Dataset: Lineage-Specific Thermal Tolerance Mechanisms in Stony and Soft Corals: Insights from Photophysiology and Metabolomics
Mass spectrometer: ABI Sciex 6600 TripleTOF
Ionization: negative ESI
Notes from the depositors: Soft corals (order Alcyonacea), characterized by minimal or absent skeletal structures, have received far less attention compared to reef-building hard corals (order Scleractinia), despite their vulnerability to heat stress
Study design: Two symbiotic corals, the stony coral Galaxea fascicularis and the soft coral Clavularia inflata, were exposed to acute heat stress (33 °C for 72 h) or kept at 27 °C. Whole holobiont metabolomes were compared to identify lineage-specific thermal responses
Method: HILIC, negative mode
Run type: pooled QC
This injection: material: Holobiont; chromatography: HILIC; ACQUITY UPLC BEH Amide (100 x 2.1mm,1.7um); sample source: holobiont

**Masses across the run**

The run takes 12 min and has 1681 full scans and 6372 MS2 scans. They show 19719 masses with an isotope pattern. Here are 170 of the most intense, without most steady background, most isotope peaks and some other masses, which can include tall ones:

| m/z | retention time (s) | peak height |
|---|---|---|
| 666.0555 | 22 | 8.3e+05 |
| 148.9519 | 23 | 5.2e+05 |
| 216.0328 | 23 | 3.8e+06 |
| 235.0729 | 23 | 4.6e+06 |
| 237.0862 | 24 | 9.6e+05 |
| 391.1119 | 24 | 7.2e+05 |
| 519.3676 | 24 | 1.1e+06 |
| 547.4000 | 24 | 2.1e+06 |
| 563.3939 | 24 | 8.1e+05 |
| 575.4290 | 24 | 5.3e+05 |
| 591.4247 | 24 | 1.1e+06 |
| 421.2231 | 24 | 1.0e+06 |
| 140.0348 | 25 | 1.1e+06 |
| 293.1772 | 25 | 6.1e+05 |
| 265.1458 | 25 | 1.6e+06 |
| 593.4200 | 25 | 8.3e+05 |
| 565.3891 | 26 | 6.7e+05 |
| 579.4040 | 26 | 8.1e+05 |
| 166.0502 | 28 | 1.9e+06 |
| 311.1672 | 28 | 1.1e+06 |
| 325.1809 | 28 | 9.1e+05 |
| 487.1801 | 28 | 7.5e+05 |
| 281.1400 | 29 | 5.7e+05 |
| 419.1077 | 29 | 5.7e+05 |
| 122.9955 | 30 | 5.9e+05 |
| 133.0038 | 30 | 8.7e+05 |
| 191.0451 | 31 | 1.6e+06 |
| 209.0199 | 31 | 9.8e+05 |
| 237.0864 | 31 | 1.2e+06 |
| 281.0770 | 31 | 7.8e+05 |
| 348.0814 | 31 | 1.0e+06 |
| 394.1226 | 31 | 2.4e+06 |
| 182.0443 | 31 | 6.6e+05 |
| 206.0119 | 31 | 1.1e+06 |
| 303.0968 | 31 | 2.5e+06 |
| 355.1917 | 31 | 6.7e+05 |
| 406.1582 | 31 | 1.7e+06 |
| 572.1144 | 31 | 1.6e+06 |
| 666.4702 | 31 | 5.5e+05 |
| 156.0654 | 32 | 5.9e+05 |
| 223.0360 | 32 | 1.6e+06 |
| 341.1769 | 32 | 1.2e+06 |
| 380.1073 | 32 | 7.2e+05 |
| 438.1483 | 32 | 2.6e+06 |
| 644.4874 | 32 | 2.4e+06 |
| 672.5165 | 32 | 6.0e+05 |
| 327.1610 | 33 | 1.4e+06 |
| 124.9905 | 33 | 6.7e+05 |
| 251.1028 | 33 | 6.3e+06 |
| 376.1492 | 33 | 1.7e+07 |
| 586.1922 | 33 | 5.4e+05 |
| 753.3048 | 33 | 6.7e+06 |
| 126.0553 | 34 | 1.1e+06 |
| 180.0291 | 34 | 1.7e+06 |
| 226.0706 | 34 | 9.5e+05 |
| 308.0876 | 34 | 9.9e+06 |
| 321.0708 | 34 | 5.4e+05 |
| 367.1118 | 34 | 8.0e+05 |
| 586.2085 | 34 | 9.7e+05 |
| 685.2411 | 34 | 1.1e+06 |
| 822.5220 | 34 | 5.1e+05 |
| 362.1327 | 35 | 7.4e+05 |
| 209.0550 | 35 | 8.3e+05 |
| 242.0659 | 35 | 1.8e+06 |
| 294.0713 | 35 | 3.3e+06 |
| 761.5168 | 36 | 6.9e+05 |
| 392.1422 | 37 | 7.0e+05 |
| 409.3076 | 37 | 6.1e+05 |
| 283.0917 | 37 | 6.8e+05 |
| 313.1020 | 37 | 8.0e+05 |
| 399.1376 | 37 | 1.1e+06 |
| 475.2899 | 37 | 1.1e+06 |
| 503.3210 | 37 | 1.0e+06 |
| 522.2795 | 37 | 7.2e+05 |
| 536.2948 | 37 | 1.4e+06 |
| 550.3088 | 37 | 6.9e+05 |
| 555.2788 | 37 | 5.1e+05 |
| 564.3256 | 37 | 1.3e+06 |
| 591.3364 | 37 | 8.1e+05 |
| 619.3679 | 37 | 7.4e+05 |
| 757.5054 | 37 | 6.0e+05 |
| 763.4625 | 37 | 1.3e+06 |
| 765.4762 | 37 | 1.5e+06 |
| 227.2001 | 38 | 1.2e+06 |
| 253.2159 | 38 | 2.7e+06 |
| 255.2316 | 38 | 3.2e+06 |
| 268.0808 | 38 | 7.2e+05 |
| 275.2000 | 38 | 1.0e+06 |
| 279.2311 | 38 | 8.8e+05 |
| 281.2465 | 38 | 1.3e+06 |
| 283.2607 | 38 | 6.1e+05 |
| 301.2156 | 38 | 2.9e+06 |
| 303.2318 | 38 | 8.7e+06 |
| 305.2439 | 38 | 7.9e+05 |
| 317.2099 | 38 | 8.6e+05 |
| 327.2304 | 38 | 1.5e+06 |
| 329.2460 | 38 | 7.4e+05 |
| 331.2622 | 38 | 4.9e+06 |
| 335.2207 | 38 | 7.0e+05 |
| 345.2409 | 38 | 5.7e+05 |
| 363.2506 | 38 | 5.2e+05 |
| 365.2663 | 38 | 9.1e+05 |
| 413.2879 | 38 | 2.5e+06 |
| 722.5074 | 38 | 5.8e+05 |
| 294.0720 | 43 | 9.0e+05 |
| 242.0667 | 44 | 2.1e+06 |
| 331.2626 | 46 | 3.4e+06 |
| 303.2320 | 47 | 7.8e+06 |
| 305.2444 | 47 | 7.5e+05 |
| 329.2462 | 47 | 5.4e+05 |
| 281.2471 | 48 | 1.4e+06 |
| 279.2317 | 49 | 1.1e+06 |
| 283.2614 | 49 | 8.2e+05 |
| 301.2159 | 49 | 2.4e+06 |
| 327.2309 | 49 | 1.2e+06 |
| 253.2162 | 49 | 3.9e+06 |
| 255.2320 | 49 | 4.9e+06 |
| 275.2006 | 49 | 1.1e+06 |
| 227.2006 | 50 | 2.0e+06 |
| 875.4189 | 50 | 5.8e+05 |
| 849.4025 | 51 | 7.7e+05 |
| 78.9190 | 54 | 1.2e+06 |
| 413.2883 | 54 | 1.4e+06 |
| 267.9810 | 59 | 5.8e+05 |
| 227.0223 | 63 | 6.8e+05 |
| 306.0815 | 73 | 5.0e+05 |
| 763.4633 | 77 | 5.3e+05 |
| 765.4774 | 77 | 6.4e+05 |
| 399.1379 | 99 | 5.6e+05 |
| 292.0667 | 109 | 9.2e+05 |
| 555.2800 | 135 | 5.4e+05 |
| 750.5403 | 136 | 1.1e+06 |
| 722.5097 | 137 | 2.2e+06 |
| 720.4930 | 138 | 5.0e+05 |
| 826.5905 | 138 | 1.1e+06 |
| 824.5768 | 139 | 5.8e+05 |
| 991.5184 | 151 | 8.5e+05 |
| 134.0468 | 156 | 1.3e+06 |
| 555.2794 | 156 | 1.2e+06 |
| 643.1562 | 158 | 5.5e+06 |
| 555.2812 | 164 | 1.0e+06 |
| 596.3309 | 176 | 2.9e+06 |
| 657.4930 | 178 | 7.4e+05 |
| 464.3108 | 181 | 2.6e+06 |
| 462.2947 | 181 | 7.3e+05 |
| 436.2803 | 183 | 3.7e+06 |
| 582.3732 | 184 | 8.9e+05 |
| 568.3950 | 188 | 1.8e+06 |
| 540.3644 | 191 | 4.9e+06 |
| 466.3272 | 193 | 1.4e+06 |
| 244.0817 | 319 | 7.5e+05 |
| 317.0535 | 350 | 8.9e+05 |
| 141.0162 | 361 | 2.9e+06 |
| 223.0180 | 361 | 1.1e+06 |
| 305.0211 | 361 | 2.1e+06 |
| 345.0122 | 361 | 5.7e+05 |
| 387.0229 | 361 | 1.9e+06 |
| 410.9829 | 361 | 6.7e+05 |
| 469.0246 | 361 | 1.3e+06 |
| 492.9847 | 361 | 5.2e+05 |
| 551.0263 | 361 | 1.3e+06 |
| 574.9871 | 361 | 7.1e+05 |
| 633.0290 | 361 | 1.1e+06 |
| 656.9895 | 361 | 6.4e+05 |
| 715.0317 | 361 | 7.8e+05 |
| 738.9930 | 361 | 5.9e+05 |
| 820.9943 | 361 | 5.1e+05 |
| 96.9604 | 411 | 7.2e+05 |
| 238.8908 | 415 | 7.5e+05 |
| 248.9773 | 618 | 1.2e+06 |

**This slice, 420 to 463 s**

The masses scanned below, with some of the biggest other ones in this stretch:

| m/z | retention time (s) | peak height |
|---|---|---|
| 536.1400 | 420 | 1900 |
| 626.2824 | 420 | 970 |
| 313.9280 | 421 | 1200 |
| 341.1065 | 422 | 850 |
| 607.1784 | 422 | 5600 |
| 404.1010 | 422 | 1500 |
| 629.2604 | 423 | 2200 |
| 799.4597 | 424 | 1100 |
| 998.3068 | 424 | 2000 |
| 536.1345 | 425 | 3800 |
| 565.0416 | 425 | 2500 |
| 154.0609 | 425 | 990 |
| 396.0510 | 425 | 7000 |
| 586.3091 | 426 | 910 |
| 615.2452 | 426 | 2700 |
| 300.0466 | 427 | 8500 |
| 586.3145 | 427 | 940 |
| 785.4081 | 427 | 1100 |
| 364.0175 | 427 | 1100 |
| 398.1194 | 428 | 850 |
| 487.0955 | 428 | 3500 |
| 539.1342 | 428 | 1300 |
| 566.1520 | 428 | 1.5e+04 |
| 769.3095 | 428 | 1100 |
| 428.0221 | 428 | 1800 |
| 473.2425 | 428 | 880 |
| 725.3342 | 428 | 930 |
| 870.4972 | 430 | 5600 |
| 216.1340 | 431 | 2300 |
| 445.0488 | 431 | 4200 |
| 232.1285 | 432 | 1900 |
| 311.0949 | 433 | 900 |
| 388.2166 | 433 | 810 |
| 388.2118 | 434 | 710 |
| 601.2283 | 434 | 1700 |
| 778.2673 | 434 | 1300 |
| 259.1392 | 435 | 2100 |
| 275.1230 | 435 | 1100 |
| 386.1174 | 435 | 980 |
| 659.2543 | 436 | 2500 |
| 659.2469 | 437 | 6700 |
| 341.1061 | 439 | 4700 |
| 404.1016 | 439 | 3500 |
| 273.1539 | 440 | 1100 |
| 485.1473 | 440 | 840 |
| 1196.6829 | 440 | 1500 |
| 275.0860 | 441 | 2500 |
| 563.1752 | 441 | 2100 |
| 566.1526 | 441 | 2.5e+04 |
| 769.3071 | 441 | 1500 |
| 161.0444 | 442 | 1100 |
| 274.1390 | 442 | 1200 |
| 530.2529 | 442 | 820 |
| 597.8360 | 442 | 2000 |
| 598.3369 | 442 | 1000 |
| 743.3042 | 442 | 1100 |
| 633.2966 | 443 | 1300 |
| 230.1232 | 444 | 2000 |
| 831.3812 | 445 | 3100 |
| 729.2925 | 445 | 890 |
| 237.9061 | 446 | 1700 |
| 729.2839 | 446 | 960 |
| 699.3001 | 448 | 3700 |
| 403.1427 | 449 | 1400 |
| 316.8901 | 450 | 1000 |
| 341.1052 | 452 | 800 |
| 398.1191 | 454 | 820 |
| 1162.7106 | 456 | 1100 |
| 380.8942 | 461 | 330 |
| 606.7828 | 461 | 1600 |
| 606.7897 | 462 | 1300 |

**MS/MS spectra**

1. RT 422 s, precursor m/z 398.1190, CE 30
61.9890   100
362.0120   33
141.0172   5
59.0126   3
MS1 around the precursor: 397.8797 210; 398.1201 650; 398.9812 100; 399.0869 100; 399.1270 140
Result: Tentative composition C21H20NO7-. A better scan would help confirm this. (p = 0.70).
Assigned peaks: 141.0172 C6H5O4-

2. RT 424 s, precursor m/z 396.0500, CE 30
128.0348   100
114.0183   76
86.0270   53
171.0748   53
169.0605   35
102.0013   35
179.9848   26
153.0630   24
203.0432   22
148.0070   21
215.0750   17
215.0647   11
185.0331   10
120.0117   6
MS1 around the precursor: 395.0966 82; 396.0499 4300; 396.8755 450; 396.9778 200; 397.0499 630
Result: C12H18N3O8S2-; most likely C12H19N3O8S2 as [M-H]-. No structure assigned. (p = 0.97).
Chance of each structure for C12H19N3O8S2 [M-H]-: NC(CCC(=O)NC(CSSCC(NC=O)C(=O)O)C(=O)O)C(=O)O (in silico) 0.16; none of these 0.84
Assigned peaks: 102.0013 C3H4NOS-; 114.0183 C4H4NO3-; 120.0117 C3H6NO2S-; 128.0348 C5H6NO3-; 148.0070 C4H6NO3S-; 169.0605 C7H9N2O3-

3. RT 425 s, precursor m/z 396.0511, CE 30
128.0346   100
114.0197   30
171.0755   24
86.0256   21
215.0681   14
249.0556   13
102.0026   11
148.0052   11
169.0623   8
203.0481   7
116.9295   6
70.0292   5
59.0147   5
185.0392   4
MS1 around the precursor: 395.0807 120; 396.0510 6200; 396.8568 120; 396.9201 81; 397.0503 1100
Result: C12H18N3O8S2-; most likely C12H19N3O8S2 as [M-H]-. No structure assigned. (p = 0.99).
Chance of each structure for C12H19N3O8S2 [M-H]-: NC(CCC(=O)NC(CSSCC(NC=O)C(=O)O)C(=O)O)C(=O)O (in silico) 0.16; none of these 0.84
Assigned peaks: 59.0147 C2H3O2-; 70.0292 C3H4NO-; 86.0256 C3H4NO2-; 102.0026 C3H4NOS-; 114.0197 C4H4NO3-; 128.0346 C5H6NO3-; 169.0623 C7H9N2O3-; 171.0755 C7H11N2O3-; 249.0556 C8H13N2O5S-

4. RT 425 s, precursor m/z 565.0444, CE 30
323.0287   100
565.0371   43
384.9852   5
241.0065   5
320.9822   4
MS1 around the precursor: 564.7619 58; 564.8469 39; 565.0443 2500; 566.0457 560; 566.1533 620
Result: C15H24N2O17P2, seen as [M-H]-. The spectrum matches Uridine diphosphate glucose, P(=O)(O)(OCC1OC(n2ccc(O)nc2=O)C(O)C1O)OP(=O)(O)OC1OC(CO)C(O)C(O)C1O (MSI level 2). Stereochemistry is not determined.
Assigned peaks: 384.9852 C9H11N2O11P2-

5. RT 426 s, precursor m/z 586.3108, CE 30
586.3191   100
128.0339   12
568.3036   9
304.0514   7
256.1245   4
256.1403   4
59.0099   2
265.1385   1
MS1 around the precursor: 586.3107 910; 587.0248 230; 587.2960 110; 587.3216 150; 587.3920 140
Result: Losses from the precursor: H2O to 568.3036. Candidate ion formulas, none certain: C29H49NO9P-, score 0.63; C31H44N3O8-, score 0.24. If right, neutral C29H50NO9P, [M-H]-. Assuming C29H49NO9P-: assigned ions: 568.3036 C29H47NO8P-, 128.0339 C5H6NO3-.

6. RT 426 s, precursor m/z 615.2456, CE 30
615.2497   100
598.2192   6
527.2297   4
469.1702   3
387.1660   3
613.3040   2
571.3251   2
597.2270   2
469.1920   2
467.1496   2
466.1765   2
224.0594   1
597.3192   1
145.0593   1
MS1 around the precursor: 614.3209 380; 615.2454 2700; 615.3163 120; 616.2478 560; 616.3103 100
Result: Losses from the precursor: NH3 to 598.2192, C6H10O4 to 469.1920.

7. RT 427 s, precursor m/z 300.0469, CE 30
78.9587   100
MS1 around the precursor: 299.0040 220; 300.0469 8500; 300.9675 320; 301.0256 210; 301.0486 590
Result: C8H15NO9P-; most likely C8H16NO9P as [M-H]-. No structure assigned. A better scan would help confirm this. (p = 0.92).
Chance of each structure for C8H16NO9P [M-H]-: N-Acetyl-glucosamine 1-phosphate, CC(=O)NC1C(OP(=O)(O)O)OC(CO)C(O)C1O 0.26; N-Acetyl-D-Glucosamine 6-Phosphate, CC(=O)NC1C(O)OC(COP(=O)(O)O)C(O)C1O 0.04; none of these 0.70
Assigned peaks: 78.9587 O3P-

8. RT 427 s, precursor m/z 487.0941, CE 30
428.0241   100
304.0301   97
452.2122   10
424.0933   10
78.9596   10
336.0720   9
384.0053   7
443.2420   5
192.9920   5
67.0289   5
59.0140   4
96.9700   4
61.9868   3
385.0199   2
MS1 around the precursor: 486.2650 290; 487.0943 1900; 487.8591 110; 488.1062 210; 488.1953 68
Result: Tentatively Citicoline, C[N+](C)(C)CCOP(=O)(O)OP(=O)([O-])OCC1OC(n2ccc(N)nc2=O)C(O)C1O or a related isomer (C14H26N4O11P2, [M-H]-).

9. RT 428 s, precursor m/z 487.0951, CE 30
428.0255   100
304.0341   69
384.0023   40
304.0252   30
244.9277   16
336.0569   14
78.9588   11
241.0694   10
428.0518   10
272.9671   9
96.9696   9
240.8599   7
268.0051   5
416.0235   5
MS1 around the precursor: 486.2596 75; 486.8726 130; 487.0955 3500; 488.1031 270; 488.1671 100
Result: Tentatively Citicoline, C[N+](C)(C)CCOP(=O)(O)OP(=O)([O-])OCC1OC(n2ccc(N)nc2=O)C(O)C1O or a related isomer (C14H26N4O11P2, [M-H]-). (p = 0.60).
Chance of each structure for C14H26N4O11P2 [M-H]-: Citicoline, C[N+](C)(C)CCOP(=O)(O)OP(=O)([O-])OCC1OC(n2ccc(N)nc2=O)C(O)C1O 0.44; none of these 0.56
Assigned peaks: 78.9588 O3P-; 96.9696 H2O4P-; 416.0235 C10H16N3O11P2- loss of C4H9N; 428.0255 C11H16N3O11P2- loss of C3H9N; 428.0518 C13H20NO11P2- loss of CH5N3

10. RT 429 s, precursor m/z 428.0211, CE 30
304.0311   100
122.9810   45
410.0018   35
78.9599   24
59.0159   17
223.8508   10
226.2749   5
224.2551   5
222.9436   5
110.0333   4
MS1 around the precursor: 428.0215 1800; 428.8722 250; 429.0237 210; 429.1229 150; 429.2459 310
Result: Appears at about the same time as scan 8, whose fragments include this mass, so it may be a piece formed before the scan. Without that clue: Tentative composition C11H16N3O11P2-. May be an in-source fragment.

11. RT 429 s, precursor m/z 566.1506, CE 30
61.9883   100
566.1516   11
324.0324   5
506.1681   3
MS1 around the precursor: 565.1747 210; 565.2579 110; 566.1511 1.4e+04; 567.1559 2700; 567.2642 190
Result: Candidate ion formulas, none certain: C25H28NO14-, score 0.66.

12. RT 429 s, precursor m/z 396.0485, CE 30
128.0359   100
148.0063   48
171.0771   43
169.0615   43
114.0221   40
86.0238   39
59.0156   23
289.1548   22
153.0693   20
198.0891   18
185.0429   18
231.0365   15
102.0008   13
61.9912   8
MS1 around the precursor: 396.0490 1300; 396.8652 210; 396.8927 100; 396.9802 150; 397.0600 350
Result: C12H18N3O8S2-; most likely C12H19N3O8S2 as [M-H]-. No structure assigned. (p = 0.96).
Chance of each structure for C12H19N3O8S2 [M-H]-: NC(CCC(=O)NC(CSSCC(NC=O)C(=O)O)C(=O)O)C(=O)O (in silico) 0.16; none of these 0.84
Assigned peaks: 59.0156 C2H3O2-; 86.0238 C3H4NO2-; 102.0008 C3H4NOS-; 128.0359 C5H6NO3-; 148.0063 C4H6NO3S-; 169.0615 C7H9N2O3-; 171.0771 C7H11N2O3-; 231.0365 C6H15O5S2-

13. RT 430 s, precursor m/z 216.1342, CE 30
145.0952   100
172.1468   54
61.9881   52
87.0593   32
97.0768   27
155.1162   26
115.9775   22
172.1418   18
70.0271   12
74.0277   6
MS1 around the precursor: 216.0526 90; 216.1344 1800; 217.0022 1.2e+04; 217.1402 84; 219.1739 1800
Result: Tentative composition C9H18N3O3-. A better scan would help confirm this. Much of the strong signal is not assigned to this ion.

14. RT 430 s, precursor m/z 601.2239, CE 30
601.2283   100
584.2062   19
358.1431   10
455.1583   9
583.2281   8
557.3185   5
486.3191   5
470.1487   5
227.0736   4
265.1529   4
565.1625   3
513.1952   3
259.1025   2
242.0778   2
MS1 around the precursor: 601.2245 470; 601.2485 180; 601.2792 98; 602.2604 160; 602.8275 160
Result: Best formula C28H33F3N8O2S as [M-H]-; not identified further.
Assigned peaks: 583.2281 C28H30F3N8OS- loss of H2O; 584.2062 C28H29F3N7O2S- loss of NH3; 601.2283 C28H32F3N8O2S- (precursor)

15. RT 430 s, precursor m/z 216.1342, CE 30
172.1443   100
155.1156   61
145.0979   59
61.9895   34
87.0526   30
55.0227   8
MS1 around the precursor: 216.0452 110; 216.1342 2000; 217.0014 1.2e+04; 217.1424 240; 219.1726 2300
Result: The ion is C9H18N3O3-. (p = 1.00).
Assigned peaks: 145.0979 C6H13N2O2- loss of C3H5NO; 172.1443 C8H18N3O- loss of CO2

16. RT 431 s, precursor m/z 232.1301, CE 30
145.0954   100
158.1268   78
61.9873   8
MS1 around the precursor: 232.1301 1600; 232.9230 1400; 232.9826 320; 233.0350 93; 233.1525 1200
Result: Tentative composition C9H18N3O4-. A better scan would help confirm this. Much of the strong signal is not assigned to this ion.

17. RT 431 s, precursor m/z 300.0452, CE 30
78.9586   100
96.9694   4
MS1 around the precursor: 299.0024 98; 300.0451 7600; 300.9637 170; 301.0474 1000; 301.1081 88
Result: Tentative composition C8H15NO9P-. (p = 0.54).
Chance of each structure for C8H16NO9P [M-H]-: N-Acetyl-glucosamine 1-phosphate, CC(=O)NC1C(OP(=O)(O)O)OC(CO)C(O)C1O 0.15; none of these 0.85
Assigned peaks: 78.9586 O3P-; 96.9694 H2O4P-

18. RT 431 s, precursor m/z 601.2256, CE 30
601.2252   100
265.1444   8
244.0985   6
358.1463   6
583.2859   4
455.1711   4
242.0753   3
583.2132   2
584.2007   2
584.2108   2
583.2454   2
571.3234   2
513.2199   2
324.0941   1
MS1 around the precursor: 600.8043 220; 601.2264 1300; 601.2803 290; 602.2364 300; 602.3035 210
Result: Losses from the precursor: NH3 to 584.2007, H2O to 583.2132, C6H10O4 to 455.1711. Candidate ion formulas, none certain: C26H37N2O14-, score 0.18; C32H33N4O8-, score 0.15.

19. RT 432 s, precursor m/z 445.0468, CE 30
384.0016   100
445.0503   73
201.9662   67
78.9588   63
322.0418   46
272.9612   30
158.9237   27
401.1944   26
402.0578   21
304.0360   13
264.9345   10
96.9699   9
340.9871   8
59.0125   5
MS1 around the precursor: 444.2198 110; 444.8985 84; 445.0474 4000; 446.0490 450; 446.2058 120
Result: [M-H]- of C11H20N4O11P2: Cdp-ethanolamine, NCCOP(=O)(O)OP(=O)(O)OCC1OC(n2ccc(N)nc2=O)C(O)C1O, or an isomer much like it. (p = 0.99).
Chance of each structure for C11H20N4O11P2 [M-H]-: Cdp-ethanolamine, NCCOP(=O)(O)OP(=O)(O)OCC1OC(n2ccc(N)nc2=O)C(O)C1O 0.47; none of these 0.53
Assigned peaks: 78.9588 O3P-; 96.9699 H2O4P-; 384.0016 C9H12N3O10P2- loss of C2H7NO; 445.0503 C11H19N4O11P2- (precursor)

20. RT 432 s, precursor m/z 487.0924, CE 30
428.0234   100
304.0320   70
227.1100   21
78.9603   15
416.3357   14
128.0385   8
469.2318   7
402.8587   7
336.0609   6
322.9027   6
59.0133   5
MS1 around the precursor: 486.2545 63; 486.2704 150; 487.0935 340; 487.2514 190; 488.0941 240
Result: Losses from the precursor: C3H9N to 428.0234. By mass alone: 59.0133 C2H3O2-.

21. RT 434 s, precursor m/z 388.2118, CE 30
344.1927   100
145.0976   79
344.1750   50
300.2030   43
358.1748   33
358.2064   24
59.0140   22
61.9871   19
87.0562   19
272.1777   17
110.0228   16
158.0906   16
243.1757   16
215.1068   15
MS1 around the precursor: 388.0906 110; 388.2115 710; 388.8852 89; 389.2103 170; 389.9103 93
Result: Tentative composition C22H30NO5-. Much of the strong signal is not assigned to this ion.

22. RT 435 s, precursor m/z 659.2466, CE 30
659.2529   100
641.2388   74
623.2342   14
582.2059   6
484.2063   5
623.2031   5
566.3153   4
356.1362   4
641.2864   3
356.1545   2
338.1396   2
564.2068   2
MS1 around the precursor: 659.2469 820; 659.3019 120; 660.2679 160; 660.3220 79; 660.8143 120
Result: C26H39N6O14-; most likely C26H40N6O14 as [M-H]-. No structure assigned. (p = 0.77).
Assigned peaks: 582.2059 C24H32N5O12- loss of C2H7NO2; 623.2342 C26H35N6O12- loss of 2 H2O; 641.2388 C26H37N6O13- loss of H2O; 659.2529 C26H39N6O14- (precursor)

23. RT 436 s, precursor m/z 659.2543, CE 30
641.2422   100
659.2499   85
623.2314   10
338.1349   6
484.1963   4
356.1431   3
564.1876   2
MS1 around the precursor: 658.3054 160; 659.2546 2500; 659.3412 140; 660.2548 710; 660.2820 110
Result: C26H39N6O14-; most likely C26H40N6O14 as [M-H]-. No structure assigned. (p = 0.78).
Assigned peaks: 623.2314 C26H35N6O12- loss of 2 H2O; 641.2422 C26H37N6O13- loss of H2O; 659.2499 C26H39N6O14- (precursor)

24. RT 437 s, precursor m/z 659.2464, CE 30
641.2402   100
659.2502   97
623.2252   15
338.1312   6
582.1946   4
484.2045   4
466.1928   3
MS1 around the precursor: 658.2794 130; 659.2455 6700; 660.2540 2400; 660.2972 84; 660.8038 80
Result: C26H39N6O14-; most likely C26H40N6O14 as [M-H]-. No structure assigned. (p = 0.78).
Assigned peaks: 623.2252 C26H35N6O12- loss of 2 H2O; 641.2402 C26H37N6O13- loss of H2O; 659.2502 C26H39N6O14- (precursor)

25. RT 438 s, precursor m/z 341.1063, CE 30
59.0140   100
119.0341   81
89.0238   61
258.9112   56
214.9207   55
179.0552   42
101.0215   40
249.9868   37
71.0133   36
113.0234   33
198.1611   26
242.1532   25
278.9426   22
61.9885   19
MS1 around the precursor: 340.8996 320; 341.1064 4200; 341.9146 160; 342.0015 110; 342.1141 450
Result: The ion is C12H21O11-. Much of the strong signal is not assigned to this ion.

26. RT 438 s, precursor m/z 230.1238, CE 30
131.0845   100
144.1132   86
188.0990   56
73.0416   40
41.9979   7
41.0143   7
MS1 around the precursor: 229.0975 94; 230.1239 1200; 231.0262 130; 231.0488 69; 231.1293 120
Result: C8H16N5O3-; most likely C8H17N5O3 as [M-H]-. No structure assigned. Much of the strong signal is not assigned to this ion.

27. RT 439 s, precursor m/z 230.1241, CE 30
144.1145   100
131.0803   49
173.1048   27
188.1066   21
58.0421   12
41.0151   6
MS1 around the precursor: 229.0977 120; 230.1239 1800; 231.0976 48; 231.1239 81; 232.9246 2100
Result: C8H16N5O3-; most likely C8H17N5O3 as [M-H]-. No structure assigned. (p = 0.96).
Chance of each structure for C8H17N5O3 [M-H]-: Gly-Arg, N=C(N)NCCCC(NC(=O)CN)C(=O)O 0.46; none of these 0.54
Assigned peaks: 144.1145 C6H14N3O- loss of C2H2N2O2; 173.1048 C6H13N4O2- loss of C2H3NO

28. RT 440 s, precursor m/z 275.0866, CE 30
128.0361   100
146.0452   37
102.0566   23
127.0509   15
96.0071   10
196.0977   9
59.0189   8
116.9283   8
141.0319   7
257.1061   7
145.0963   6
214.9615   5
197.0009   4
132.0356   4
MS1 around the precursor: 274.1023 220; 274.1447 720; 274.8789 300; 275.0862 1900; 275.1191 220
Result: The ion is C10H15N2O7-. (p = 1.00).
Assigned peaks: 102.0566 C4H8NO2-; 127.0509 C5H7N2O2-; 128.0361 C5H6NO3-; 141.0319 C5H5N2O3-; 145.0963 C6H13N2O2-; 146.0452 C5H8NO4-

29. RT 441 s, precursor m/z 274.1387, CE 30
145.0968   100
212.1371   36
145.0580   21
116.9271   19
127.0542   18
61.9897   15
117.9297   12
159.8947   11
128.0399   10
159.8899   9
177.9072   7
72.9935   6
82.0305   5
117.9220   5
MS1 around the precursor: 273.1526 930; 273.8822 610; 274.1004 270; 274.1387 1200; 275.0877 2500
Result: Losses from the precursor: C5H7NO3 to 145.0968. By mass alone: 72.9935 C2HO3-.

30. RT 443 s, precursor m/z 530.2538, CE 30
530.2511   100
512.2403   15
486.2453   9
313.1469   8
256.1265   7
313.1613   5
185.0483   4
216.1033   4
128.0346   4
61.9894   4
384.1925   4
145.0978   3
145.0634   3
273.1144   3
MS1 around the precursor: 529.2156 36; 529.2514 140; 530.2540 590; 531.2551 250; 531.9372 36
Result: Losses from the precursor: H2O to 512.2403, C6H10O4 to 384.1925. Candidate ion formulas, none certain: C24H40N3O8S-, score 0.20.

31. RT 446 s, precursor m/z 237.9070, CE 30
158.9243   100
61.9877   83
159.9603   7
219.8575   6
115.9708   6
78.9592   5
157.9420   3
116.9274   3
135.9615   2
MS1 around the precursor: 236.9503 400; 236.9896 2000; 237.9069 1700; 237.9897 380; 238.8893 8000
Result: Reads as inorganic or metal-containing ion. (p = 0.80)

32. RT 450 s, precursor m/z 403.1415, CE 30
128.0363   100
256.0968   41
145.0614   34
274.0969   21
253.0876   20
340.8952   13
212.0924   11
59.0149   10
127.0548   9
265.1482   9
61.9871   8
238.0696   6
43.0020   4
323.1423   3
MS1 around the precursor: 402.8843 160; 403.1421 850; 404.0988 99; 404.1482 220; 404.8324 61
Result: C15H23N4O9-; most likely C15H24N4O9 as [M-H]-. No structure assigned. A better scan would help confirm this. (p = 0.72).
Assigned peaks: 59.0149 C2H3O2-; 127.0548 C10H7-; 128.0363 C5H6NO3-; 145.0614 C5H9N2O3-; 212.0924 C10H14NO4-

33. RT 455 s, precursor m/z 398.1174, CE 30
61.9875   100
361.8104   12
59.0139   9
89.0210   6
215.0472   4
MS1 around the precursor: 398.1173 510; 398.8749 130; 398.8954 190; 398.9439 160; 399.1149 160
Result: By mass alone: 59.0139 C2H3O2-. Candidate ion formulas, none certain: C20H20N3O4S-, score 0.32.

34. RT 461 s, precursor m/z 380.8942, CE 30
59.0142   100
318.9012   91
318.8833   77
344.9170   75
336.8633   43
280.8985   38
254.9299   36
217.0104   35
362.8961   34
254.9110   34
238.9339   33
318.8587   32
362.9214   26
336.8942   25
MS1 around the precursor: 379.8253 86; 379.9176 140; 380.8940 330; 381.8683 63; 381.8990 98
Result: Losses from the precursor: HCl to 344.9170. By mass alone: 59.0142 C2H3O2-.

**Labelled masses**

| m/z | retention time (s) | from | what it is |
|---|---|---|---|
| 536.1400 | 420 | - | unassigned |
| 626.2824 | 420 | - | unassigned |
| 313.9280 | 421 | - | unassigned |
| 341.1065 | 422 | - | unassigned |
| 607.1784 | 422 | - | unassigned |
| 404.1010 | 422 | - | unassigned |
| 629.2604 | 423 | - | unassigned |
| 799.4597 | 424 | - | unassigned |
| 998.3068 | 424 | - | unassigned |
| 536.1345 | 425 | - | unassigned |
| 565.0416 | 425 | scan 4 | putatively Uridine diphosphate glucose or an isomer, C15H24N2O17P2 [M-H]- |
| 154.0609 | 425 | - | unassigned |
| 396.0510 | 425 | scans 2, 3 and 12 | probably C12H19N3O8S2 [M-H]- |
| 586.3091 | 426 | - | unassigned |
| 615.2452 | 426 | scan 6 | unassigned |
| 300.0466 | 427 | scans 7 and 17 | probably C8H16NO9P [M-H]- |
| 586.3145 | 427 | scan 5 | unassigned |
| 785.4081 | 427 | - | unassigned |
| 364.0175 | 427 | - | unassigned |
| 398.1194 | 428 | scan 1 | tentatively C21H20NO7- |
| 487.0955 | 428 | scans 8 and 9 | tentatively Citicoline or an isomer, C14H26N4O11P2 [M-H]- |
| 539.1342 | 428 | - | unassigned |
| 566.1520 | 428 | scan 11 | unassigned |
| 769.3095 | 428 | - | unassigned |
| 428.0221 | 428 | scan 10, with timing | C11H16N3O11P2-, probably an in-source fragment of the molecule that gives 487.0955 (tentatively Citicoline or an isomer) |
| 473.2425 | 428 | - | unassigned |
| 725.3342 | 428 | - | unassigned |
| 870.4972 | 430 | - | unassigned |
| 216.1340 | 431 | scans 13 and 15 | tentatively C9H18N3O3- (the spectrum may be mixed) |
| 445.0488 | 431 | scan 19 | Cdp-ethanolamine or an isomer, C11H20N4O11P2 [M-H]- |
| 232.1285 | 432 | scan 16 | tentatively C9H18N3O4- (the spectrum may be mixed) |
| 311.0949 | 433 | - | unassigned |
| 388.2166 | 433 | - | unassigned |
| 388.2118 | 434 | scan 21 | tentatively C22H30NO5- (the spectrum may be mixed) |
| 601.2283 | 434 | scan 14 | probably C28H33F3N8O2S [M-H]- |
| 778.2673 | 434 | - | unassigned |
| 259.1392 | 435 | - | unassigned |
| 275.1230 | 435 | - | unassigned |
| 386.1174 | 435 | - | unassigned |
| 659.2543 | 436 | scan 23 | probably C26H40N6O14 [M-H]- |
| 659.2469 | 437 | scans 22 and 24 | probably C26H40N6O14 [M-H]- |
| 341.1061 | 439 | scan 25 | probably C12H21O11- (the spectrum may be mixed) |
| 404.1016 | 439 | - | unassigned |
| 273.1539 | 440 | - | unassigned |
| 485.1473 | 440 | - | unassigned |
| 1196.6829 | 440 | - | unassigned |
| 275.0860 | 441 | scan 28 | C10H15N2O7- |
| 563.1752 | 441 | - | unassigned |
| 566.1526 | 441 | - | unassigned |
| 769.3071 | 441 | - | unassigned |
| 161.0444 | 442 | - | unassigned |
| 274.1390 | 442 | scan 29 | unassigned |
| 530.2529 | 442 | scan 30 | unassigned |
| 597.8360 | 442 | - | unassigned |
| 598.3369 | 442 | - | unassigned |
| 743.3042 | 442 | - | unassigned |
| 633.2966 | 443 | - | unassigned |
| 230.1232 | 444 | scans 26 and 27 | probably C8H17N5O3 [M-H]- (the spectrum may be mixed) |
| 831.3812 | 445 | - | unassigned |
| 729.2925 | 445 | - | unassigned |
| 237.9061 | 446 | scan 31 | probably an inorganic or metal-containing ion |
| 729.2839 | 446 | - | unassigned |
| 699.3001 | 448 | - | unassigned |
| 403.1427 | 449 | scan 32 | probably C15H24N4O9 [M-H]- |
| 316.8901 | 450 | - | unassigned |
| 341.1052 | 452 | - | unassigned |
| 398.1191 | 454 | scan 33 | unassigned |
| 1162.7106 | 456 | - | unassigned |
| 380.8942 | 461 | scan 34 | unassigned |
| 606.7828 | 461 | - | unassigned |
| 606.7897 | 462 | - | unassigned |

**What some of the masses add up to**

- At 428 s, 2 masses probably come from one molecule, tentatively Citicoline or an isomer (C14H26N4O11P2): 487.0955 [M-H]- and 428.0221 fragment.